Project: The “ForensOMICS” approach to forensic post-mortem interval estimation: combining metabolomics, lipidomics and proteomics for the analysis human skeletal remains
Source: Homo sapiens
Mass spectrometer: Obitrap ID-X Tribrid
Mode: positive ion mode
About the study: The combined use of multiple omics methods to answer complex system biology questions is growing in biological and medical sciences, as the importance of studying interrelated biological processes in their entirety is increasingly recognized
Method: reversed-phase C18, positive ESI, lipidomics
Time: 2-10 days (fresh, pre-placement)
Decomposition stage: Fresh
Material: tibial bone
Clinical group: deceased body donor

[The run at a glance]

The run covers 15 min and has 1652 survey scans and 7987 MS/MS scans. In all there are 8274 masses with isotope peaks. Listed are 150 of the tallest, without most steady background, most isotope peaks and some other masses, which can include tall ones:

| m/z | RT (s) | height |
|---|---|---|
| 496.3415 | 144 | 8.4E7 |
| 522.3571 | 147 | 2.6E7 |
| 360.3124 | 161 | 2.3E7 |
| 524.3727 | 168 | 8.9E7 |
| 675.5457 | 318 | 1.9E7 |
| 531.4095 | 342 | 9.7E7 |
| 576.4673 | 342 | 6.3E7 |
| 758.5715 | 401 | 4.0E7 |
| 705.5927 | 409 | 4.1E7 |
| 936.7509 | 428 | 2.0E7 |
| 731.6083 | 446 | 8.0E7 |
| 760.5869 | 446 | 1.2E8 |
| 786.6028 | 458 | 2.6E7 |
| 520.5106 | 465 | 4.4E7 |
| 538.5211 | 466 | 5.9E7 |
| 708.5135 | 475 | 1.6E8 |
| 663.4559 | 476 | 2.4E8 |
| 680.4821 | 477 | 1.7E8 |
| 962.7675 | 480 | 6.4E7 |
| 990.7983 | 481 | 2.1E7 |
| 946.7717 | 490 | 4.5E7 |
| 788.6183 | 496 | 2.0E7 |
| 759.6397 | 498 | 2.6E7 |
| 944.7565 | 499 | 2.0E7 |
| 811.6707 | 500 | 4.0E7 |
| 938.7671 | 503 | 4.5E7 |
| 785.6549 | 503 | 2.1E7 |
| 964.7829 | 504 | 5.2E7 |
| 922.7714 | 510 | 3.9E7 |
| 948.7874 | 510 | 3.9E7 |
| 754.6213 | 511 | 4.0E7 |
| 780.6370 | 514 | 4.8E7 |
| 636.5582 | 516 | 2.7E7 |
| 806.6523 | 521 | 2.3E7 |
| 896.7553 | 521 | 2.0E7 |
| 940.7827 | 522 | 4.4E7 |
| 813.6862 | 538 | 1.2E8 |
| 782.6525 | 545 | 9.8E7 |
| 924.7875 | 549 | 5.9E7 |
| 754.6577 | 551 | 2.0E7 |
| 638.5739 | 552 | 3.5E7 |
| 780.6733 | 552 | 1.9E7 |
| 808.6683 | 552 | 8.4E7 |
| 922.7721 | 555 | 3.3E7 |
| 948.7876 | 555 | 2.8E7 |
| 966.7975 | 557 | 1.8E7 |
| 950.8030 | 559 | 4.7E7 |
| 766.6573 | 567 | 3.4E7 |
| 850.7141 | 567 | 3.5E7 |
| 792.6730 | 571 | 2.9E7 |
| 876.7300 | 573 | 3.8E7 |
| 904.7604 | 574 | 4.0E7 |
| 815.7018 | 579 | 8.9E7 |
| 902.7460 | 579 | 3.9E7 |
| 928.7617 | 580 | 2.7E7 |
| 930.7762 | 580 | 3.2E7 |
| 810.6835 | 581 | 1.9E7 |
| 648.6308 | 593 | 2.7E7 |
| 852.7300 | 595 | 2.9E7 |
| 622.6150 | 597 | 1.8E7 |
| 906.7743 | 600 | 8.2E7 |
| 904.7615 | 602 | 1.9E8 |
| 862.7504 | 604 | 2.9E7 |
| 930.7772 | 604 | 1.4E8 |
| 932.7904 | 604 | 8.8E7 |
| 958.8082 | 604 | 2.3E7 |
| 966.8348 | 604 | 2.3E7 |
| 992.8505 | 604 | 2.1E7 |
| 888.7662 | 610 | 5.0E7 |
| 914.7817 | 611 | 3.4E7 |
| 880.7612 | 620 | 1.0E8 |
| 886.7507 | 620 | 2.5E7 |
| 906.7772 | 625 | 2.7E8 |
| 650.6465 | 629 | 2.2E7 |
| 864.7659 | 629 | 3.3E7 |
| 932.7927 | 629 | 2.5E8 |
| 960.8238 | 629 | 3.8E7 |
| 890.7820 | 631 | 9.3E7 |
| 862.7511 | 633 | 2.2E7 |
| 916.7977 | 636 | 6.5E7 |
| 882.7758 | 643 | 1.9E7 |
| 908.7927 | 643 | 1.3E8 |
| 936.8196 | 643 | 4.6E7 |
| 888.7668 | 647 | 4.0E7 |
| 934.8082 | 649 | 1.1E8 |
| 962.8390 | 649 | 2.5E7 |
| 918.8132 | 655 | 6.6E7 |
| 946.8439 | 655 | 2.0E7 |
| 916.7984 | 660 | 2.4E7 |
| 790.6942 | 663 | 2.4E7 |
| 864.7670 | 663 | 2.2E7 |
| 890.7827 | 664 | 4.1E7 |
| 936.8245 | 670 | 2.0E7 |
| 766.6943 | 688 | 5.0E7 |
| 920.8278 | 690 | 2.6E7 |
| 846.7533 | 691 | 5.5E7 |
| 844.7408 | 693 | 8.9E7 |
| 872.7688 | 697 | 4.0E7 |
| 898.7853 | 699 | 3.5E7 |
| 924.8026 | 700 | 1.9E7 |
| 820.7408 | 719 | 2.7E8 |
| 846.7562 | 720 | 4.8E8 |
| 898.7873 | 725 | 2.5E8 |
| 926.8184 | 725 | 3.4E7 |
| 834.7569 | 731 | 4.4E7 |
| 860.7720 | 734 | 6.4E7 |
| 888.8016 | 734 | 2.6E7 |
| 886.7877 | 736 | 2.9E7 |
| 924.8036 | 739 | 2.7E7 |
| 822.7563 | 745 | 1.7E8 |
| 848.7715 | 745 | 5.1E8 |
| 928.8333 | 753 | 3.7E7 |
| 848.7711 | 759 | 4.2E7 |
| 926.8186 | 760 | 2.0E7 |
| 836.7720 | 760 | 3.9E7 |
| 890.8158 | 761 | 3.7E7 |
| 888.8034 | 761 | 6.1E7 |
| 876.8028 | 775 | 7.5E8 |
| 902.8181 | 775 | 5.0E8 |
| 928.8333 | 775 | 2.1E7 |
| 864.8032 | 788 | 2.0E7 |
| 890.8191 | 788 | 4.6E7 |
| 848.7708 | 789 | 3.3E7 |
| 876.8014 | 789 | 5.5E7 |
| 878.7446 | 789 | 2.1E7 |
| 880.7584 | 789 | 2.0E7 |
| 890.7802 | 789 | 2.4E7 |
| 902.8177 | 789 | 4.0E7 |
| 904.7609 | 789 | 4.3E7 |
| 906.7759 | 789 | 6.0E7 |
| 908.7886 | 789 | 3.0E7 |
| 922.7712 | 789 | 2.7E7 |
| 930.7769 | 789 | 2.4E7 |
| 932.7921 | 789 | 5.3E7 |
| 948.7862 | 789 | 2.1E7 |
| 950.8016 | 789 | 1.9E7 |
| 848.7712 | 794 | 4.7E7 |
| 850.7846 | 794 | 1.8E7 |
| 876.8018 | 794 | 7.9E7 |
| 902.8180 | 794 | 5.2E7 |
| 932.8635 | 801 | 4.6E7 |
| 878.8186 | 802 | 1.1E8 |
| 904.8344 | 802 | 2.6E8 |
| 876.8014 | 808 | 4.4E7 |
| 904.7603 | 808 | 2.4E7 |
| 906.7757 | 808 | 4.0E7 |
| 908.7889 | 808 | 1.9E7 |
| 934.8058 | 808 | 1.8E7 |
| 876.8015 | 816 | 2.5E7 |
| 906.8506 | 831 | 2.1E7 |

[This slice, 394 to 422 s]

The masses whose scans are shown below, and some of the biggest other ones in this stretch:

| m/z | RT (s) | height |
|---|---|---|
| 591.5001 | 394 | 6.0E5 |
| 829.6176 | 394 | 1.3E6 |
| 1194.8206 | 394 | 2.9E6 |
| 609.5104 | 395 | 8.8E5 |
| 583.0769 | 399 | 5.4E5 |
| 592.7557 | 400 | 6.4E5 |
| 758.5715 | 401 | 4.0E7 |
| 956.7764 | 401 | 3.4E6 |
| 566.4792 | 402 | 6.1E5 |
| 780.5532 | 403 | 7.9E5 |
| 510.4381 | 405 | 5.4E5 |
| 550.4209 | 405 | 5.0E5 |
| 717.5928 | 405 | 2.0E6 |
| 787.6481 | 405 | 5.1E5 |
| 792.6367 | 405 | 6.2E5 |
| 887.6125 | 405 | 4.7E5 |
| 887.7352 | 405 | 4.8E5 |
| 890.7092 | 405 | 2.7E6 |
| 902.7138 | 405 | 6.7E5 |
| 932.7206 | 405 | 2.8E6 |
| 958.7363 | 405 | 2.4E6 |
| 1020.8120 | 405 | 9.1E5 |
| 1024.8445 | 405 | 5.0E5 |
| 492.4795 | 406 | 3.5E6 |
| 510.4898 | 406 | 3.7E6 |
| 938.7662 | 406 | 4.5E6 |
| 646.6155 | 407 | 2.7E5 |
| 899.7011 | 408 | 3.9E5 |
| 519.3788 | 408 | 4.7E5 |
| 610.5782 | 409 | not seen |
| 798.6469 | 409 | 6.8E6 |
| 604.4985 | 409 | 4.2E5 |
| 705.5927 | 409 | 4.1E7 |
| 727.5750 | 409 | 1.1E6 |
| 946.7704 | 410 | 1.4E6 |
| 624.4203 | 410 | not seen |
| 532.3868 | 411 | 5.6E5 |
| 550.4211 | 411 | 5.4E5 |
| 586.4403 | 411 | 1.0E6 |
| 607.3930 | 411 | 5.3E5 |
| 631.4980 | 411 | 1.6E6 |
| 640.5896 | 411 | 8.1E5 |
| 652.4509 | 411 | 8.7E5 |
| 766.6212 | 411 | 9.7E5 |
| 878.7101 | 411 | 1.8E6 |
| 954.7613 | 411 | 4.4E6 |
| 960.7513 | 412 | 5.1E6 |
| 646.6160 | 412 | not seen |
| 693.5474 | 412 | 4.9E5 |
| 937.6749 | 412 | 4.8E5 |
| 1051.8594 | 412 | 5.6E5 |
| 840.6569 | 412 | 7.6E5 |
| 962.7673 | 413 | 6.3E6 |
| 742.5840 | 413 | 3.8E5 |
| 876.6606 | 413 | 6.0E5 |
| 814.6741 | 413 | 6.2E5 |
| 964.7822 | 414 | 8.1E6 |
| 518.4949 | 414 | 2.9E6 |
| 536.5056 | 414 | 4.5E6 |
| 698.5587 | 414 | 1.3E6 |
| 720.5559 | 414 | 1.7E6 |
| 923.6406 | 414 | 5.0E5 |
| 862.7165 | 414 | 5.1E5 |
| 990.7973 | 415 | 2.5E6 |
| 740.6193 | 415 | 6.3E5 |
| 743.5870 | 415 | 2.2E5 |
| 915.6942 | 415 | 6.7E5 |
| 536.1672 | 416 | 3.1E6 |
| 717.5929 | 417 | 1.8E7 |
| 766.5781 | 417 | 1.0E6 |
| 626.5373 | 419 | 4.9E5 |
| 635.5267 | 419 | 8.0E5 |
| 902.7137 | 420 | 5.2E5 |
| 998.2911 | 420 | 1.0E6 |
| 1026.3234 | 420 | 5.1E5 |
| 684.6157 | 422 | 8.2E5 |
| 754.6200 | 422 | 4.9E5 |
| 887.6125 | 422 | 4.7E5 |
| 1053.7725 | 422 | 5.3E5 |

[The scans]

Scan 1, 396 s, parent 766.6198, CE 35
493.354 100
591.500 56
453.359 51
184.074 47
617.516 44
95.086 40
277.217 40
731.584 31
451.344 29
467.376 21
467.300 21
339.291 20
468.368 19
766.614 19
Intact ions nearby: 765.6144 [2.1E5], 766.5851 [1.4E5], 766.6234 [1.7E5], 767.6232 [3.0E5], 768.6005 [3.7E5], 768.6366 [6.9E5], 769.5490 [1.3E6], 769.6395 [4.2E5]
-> Precursor loses H2O + NH3 to 731.584. Low-mass fragments fit 95.086 C7H11+. Formula: undetermined. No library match.

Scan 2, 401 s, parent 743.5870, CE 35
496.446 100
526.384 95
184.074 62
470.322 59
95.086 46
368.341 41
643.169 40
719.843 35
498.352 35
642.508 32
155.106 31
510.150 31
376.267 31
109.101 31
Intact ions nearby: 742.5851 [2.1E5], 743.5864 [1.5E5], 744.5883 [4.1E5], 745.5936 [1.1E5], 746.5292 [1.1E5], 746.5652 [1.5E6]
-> Low-mass fragments fit 109.101 C8H13+, 95.086 C7H11+. Formula: undetermined. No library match.

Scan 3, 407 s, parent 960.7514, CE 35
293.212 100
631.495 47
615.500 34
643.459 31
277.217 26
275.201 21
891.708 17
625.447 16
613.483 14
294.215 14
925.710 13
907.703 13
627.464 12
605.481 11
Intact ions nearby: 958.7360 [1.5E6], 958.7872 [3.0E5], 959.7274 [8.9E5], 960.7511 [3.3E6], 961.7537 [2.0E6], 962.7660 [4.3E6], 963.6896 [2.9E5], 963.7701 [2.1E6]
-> Precursor loses H2O + NH3 to 925.710. Formula: undetermined. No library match.

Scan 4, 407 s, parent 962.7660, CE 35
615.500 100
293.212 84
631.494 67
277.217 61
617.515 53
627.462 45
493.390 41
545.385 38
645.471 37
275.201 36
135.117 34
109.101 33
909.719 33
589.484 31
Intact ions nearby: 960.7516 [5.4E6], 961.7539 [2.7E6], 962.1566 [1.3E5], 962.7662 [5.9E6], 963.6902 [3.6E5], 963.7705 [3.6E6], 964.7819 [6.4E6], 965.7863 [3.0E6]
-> Best ion formula, uncertain: C57H104NO10+.
Peak assignments:
  109.101 = C8H13+
  275.201 = C18H27O2+
  277.217 = C18H29O2+
  293.212 = C18H29O3+
  493.390 = C30H53O5+
  545.385 = C33H53O6+
  589.484 = C37H65O5+
  615.500 = C39H67O5+
  617.515 = C39H69O5+
  631.494 = C39H67O6+
  645.471 = C39H65O7+
  909.719 = C57H97O8+

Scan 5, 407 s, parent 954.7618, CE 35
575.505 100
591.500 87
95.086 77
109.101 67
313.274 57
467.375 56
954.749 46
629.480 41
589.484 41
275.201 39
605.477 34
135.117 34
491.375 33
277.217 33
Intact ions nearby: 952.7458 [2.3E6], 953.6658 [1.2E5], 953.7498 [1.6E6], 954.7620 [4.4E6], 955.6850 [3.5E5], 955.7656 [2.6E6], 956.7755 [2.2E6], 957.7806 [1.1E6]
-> Low-mass fragments fit 109.101 C8H13+, 95.086 C7H11+. Formula: undetermined. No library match.

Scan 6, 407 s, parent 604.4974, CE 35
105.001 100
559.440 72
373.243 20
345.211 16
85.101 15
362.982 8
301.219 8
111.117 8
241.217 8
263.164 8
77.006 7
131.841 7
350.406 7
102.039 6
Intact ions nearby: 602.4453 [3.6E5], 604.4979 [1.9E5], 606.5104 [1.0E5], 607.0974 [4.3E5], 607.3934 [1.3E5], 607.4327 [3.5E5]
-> Best ion formula, uncertain: C34H70NO5S+.
Chance of each structure for C34H66O5S [M+NH4]+:
  0.18 CCCCCCCCCCCCCCOC(=O)CCS(=O)CCC(=O)OCCCCCCCCCCCCCC (in silico)
  0.82 other
Peak assignments:
  77.006 = C2H5OS+
  85.101 = C6H13+
  105.001 = C3H5O2S+
  111.117 = C8H15+
  241.217 = C15H29O2+
  263.164 = C16H23O3+
  301.219 = C17H33O2S+
  559.440 = C32H63O5S+

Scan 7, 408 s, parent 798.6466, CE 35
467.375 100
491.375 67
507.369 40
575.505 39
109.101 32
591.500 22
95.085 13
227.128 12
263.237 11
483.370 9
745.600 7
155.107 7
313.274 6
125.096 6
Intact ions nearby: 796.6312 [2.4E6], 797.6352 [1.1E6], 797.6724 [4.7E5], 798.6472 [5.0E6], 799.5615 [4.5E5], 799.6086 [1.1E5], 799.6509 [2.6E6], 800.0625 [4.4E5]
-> Best ion formula, uncertain: C46H88NO9+.
Peak assignments:
  95.085 = C7H11+
  109.101 = C8H13+
  125.096 = C8H13O+
  155.107 = C9H15O2+
  227.128 = C12H19O4+
  263.237 = C18H31O+
  313.274 = C19H37O3+
  467.375 = C28H51O5+
  483.370 = C28H51O6+
  575.505 = C37H67O4+
  591.500 = C37H67O5+
  745.600 = C46H81O7+

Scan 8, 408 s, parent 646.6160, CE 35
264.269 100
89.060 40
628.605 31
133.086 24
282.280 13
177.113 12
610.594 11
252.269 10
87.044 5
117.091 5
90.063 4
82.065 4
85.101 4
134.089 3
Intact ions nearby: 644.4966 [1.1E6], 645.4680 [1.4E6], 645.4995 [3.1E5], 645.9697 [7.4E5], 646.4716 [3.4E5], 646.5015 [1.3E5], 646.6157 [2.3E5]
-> Precursor loses H2O to 628.605. Low-mass fragments fit 133.086 C6H13O3+, 89.060 C4H9O2+, 87.044 C4H7O2+. Commonly read as 133.086 (polyethylene glycol unit), 89.060 (polyethylene glycol unit), though other structures fit. Formula: undetermined. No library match. The spectrum may be mixed.

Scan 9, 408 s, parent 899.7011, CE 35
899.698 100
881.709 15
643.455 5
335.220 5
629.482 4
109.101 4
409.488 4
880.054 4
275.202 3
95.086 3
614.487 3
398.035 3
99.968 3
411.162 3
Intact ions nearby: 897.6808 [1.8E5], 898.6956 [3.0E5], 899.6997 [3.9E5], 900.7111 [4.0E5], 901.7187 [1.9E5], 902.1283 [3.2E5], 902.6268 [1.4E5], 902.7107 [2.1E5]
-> Low-mass fragments fit 109.101 C8H13+, 95.086 C7H11+. Formula: undetermined. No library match.

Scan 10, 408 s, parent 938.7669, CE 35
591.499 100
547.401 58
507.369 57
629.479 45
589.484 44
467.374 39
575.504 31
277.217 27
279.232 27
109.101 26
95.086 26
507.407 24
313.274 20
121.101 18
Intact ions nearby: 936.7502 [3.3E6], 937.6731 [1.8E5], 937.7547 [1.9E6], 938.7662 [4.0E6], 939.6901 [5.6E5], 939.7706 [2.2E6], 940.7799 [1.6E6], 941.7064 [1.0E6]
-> Low-mass fragments fit 109.101 C8H13+, 95.086 C7H11+. Formula: undetermined. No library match.

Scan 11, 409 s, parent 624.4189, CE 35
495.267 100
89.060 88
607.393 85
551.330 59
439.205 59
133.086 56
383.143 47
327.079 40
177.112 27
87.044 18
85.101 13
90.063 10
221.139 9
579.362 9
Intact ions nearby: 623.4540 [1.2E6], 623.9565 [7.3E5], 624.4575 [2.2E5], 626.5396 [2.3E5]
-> Precursor loses NH3 to 607.393. Low-mass fragments fit 133.086 C6H13O3+, 89.060 C4H9O2+, 87.044 C4H7O2+, 85.101 C6H13+. Commonly read as 133.086 (polyethylene glycol unit), 89.060 (polyethylene glycol unit), though other structures fit. Candidate ion formulas, none certain: C31H59N3NaO8+ 0.14. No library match.

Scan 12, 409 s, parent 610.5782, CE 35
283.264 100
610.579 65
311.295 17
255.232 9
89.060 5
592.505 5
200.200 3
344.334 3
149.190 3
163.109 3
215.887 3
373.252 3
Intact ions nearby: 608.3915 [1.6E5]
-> Best ion formula, uncertain: C38H76NO4+.
Chance of each structure for C38H76NO4 [M]+:
  0.36 bis(2-hexadecanoyloxyethyl)-dimethylazanium, CCCCCCCCCCCCCCCC(=O)OCC[N+](C)(C)CCOC(=O)CCCCCCCCCCCCCCC
  0.64 other
Peak assignments:
  255.232 = C16H31O2+
  283.264 = C18H35O2+
  311.295 = C20H39O2+
  610.579 = precursor

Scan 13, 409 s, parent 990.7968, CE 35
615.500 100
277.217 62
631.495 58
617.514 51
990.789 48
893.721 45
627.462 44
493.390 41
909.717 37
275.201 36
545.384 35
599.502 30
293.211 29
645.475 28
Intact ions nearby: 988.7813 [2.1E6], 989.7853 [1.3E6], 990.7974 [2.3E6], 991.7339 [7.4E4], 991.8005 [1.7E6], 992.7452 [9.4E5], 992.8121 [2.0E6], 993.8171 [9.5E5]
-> Formula: undetermined. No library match.

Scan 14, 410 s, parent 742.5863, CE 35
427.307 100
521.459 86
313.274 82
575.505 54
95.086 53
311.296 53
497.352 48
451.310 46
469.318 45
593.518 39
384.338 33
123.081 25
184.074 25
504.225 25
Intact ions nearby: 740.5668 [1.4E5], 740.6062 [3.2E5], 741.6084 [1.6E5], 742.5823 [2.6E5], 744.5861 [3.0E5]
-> C42H80NO9+; most likely C42H79NO9 as [M+H]+. No structure assigned. A better scan would help confirm this.
Peak assignments:
  95.086 = C7H11+
  123.081 = C8H11O+
  311.296 = C20H39O2+
  313.274 = C19H37O3+
  384.338 = C27H44O+•
  427.307 = C24H43O6+
  469.318 = C26H45O7+
  521.459 = C33H61O4+
  575.505 = C37H67O4+
  593.518 = C40H67NO2+•

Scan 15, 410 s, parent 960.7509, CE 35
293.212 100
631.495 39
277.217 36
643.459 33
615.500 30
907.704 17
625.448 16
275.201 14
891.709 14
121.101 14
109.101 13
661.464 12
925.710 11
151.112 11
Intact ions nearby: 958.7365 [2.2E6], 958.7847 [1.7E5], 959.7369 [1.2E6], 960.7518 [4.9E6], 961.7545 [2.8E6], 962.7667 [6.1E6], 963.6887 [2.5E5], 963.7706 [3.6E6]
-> Precursor loses H2O + NH3 to 925.710. Low-mass fragments fit 151.112 C10H15O+, 109.101 C8H13+. Formula: undetermined. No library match.

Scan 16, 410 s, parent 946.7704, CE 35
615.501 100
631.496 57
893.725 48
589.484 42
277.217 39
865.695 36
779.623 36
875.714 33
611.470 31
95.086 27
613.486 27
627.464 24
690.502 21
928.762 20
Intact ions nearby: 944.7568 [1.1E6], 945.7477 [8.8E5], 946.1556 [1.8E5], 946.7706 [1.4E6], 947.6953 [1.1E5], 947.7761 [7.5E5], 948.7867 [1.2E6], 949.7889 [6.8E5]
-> Low-mass fragments fit 95.086 C7H11+. Formula: undetermined. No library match.

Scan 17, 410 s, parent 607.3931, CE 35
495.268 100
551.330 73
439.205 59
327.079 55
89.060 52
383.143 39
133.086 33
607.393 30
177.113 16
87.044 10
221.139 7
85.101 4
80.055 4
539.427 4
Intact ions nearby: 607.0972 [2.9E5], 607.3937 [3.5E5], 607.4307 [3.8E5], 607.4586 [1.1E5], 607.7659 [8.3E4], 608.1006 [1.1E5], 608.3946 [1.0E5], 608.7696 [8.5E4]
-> Best ion formula, uncertain: C38H56O4P+. The spectrum may be mixed.
Peak assignments:
  85.101 = C6H13+
  327.079 = C18H16O4P+
  383.143 = C22H24O4P+
  439.205 = C26H32O4P+
  495.268 = C30H40O4P+
  551.330 = C34H48O4P+
  607.393 = precursor

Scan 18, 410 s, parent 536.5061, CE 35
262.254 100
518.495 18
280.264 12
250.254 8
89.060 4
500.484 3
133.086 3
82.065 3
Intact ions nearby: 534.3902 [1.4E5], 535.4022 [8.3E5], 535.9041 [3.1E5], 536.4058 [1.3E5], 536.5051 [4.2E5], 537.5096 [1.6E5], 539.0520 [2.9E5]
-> A weak lead: Cer 34:2;O2, C34H65NO3, [M+H]+. The spectrum may be mixed.
Peak assignments:
  250.254 = C17H32N+
  262.254 = C18H32N+
  280.264 = C18H34NO+
  518.495 = C34H64NO2+

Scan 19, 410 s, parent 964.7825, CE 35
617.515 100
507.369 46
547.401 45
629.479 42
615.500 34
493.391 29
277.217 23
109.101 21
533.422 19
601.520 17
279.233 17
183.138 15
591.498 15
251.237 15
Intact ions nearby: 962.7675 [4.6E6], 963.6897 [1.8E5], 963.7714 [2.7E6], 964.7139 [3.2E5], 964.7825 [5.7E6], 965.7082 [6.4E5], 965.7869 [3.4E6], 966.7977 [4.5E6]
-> Low-mass fragments fit 109.101 C8H13+. Formula: undetermined. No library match.

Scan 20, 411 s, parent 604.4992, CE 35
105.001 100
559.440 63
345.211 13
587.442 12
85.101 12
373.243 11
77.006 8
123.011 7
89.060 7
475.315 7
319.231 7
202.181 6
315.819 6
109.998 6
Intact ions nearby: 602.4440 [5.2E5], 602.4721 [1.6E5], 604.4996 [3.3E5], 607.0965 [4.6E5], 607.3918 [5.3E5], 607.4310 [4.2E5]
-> Best ion formula, uncertain: C34H70NO5S+.
Chance of each structure for C34H66O5S [M+NH4]+:
  0.18 CCCCCCCCCCCCCCOC(=O)CCS(=O)CCC(=O)OCCCCCCCCCCCCCC (in silico)
  0.82 other
Peak assignments:
  77.006 = C2H5OS+
  85.101 = C6H13+
  105.001 = C3H5O2S+
  123.011 = C3H7O3S+
  202.181 = C11H24NO2+
  319.231 = C17H35O3S+
  559.440 = C32H63O5S+

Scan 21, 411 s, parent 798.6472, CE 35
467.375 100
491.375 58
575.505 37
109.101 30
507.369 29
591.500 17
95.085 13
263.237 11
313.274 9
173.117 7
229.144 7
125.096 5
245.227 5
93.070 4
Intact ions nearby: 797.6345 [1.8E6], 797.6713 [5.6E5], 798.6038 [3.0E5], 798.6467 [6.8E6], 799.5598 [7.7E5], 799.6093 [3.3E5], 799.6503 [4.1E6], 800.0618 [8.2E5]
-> Best ion formula, uncertain: C46H88NO9+.
Peak assignments:
  93.070 = C7H9+
  95.085 = C7H11+
  109.101 = C8H13+
  125.096 = C8H13O+
  173.117 = C9H17O3+
  229.144 = C12H21O4+
  245.227 = C18H29+
  263.237 = C18H31O+
  313.274 = C19H37O3+
  467.375 = C28H51O5+
  575.505 = C37H67O4+
  591.500 = C37H67O5+

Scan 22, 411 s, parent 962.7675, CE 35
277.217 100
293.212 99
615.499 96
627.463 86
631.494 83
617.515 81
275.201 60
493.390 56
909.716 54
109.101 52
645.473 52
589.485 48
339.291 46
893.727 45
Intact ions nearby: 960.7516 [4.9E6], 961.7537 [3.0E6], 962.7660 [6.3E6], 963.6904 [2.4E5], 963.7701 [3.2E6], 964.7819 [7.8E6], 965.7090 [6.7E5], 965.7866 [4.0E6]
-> Low-mass fragments fit 109.101 C8H13+. Formula: undetermined. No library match.

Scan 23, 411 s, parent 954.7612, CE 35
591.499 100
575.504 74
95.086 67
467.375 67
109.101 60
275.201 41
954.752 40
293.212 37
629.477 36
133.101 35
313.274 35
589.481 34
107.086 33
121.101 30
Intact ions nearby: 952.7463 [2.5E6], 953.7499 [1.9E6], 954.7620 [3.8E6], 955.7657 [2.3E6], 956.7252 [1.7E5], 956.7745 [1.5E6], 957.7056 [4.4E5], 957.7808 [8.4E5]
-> Low-mass fragments fit 133.101 C10H13+, 109.101 C8H13+, 107.086 C8H11+, 95.086 C7H11+. Formula: undetermined. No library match.

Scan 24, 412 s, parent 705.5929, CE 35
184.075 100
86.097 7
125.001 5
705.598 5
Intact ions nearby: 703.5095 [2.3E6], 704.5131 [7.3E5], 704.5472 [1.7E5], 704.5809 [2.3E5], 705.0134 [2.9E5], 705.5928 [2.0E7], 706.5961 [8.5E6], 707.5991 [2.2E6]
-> Composition C39H82N2O6P+; not identified further. Likely class: Sphingolipids.
Peak assignments:
  86.097 = C5H12N+
  184.075 = C12H10NO+
  705.598 = precursor

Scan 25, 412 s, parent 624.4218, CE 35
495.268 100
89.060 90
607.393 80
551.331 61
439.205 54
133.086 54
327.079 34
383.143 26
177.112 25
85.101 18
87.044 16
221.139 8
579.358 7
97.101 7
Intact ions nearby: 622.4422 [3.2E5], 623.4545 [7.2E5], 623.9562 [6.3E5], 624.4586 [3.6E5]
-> Precursor loses NH3 to 607.393. Low-mass fragments fit 133.086 C6H13O3+, 97.101 C7H13+, 89.060 C4H9O2+, 87.044 C4H7O2+, 85.101 C6H13+. Commonly read as 133.086 (polyethylene glycol unit), 89.060 (polyethylene glycol unit), though other structures fit. Candidate ion formulas, none certain: C31H59N3NaO8+ 0.18. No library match.

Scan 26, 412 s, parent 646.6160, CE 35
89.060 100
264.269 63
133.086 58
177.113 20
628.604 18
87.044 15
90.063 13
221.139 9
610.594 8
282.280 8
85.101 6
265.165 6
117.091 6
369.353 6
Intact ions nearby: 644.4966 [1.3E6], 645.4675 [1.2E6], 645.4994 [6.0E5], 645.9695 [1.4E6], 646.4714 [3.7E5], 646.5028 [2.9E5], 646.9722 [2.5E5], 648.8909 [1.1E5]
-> The fragments point to ceramide: Cer 18:1;O2/24:2, C42H79NO3, [M+H]+. Double-bond positions are not determined.
Peak assignments:
  85.101 = C6H13+
  87.044 = C4H7O2+
  117.091 = C6H13O2+
  264.269 = C18H34N+
  282.280 = C18H36NO+
  610.594 = C42H76NO+
  628.604 = C42H78NO2+

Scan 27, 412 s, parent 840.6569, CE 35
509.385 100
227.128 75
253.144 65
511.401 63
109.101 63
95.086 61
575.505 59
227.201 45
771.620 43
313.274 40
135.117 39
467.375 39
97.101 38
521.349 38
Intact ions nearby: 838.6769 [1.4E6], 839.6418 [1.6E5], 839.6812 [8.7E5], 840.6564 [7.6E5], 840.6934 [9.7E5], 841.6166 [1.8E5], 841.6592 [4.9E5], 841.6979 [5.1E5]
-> Low-mass fragments fit 109.101 C8H13+, 97.101 C7H13+, 95.086 C7H11+. Formula: undetermined. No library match. The spectrum may be mixed.

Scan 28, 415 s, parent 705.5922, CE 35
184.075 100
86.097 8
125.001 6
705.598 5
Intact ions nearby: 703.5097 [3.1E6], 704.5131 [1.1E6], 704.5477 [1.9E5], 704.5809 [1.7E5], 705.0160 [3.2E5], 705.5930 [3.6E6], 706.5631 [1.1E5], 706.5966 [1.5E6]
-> Composition C39H82N2O6P+; not identified further. Likely class: Sphingolipids.
Peak assignments:
  86.097 = C5H12N+
  184.075 = C12H10NO+
  705.598 = precursor

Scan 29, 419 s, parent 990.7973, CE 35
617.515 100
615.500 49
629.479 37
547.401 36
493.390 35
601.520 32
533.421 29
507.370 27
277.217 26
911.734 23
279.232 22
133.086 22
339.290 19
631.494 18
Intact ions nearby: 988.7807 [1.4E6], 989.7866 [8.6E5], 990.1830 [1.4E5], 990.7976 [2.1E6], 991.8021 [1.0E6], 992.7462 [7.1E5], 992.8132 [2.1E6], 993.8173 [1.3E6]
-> Low-mass fragments fit 133.086 C6H13O3+. Commonly read as 133.086 (polyethylene glycol unit), though other structures fit. Formula: undetermined. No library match.

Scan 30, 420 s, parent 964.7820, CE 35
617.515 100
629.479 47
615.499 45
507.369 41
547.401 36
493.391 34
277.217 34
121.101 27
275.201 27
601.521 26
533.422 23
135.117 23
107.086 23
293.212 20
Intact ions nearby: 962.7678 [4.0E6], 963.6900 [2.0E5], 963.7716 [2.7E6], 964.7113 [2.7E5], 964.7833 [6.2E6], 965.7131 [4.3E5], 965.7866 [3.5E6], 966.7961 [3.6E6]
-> Low-mass fragments fit 107.086 C8H11+. Formula: undetermined. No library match.

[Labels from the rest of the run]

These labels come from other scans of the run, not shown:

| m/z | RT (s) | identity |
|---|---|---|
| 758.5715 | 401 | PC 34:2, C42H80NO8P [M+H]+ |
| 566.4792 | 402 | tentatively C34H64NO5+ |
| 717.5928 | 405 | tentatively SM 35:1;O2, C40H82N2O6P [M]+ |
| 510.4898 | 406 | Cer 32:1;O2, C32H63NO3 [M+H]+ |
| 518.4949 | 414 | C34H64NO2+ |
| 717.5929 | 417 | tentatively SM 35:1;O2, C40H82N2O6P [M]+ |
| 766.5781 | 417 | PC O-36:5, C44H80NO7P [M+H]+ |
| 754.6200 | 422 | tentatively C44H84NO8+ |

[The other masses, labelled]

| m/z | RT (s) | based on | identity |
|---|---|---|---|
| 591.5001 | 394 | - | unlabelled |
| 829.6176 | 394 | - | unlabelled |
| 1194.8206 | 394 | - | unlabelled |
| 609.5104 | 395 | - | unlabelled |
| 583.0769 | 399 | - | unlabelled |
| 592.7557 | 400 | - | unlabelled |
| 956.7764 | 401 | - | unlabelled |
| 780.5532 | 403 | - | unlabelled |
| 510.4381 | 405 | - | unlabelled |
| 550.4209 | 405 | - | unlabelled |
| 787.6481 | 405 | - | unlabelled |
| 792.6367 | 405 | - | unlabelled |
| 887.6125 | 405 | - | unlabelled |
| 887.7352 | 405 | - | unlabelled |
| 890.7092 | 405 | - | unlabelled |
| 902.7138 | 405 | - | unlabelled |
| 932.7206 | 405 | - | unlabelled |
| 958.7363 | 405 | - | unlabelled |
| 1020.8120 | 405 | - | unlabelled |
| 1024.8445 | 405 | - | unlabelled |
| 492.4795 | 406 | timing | probably [M+H-H2O]+ of the molecule that gives 510.4898 (Cer 32:1;O2) |
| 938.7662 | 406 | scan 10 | unlabelled |
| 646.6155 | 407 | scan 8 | unlabelled |
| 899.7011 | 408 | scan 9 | unlabelled |
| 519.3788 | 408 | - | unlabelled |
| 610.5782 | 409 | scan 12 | tentatively C38H76NO4+ (not in the survey scan, so doubtful) |
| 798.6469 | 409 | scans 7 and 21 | tentatively C46H88NO9+ |
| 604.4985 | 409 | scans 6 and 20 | tentatively C34H70NO5S+ |
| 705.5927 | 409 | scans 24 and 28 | C39H82N2O6P+ |
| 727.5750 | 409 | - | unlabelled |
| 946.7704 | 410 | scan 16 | unlabelled |
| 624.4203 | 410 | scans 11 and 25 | unlabelled |
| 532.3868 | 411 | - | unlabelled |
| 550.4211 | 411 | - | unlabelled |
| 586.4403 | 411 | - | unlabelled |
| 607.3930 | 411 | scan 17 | tentatively C38H56O4P+ (the spectrum may be mixed) |
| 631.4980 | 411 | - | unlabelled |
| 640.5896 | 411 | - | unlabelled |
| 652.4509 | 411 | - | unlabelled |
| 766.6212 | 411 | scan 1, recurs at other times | unlabelled (perhaps background, or a peak's tail) |
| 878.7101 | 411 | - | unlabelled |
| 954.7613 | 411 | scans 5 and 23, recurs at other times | unlabelled (perhaps background, or a peak's tail) |
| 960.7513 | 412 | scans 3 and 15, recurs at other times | unlabelled (perhaps background, or a peak's tail) |
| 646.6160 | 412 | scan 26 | Cer 18:1;O2/24:2, C42H79NO3 [M+H]+ (not in the survey scan, so doubtful) |
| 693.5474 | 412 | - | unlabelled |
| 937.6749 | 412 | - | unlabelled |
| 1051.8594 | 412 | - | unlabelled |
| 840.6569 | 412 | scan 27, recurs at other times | unlabelled (perhaps background, or a peak's tail) |
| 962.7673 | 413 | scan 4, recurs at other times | tentatively C57H104NO10+ (perhaps background, or a peak's tail) |
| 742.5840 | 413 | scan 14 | probably C42H79NO9 [M+H]+ |
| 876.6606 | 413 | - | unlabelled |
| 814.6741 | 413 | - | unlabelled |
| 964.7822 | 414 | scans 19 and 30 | unlabelled |
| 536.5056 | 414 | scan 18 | tentatively Cer 34:2;O2, C34H65NO3 [M+H]+ (the spectrum may be mixed) |
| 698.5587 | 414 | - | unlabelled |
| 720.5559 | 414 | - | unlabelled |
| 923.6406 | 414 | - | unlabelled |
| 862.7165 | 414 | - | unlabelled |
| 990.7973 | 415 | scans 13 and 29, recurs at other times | unlabelled (perhaps background, or a peak's tail) |
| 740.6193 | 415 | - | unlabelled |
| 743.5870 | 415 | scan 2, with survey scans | probably an isotope peak of 742.5840 |
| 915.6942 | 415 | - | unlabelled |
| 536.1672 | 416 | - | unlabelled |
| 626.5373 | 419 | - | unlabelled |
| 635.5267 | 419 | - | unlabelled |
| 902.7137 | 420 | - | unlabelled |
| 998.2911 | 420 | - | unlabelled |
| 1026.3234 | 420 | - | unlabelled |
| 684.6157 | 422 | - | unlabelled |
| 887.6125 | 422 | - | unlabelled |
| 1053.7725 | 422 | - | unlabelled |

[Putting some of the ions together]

- At 406 s, 2 masses probably come from one molecule, Cer 32:1;O2 (C32H63NO3): 510.4898 [M+H]+ and 492.4795 [M+H-H2O]+.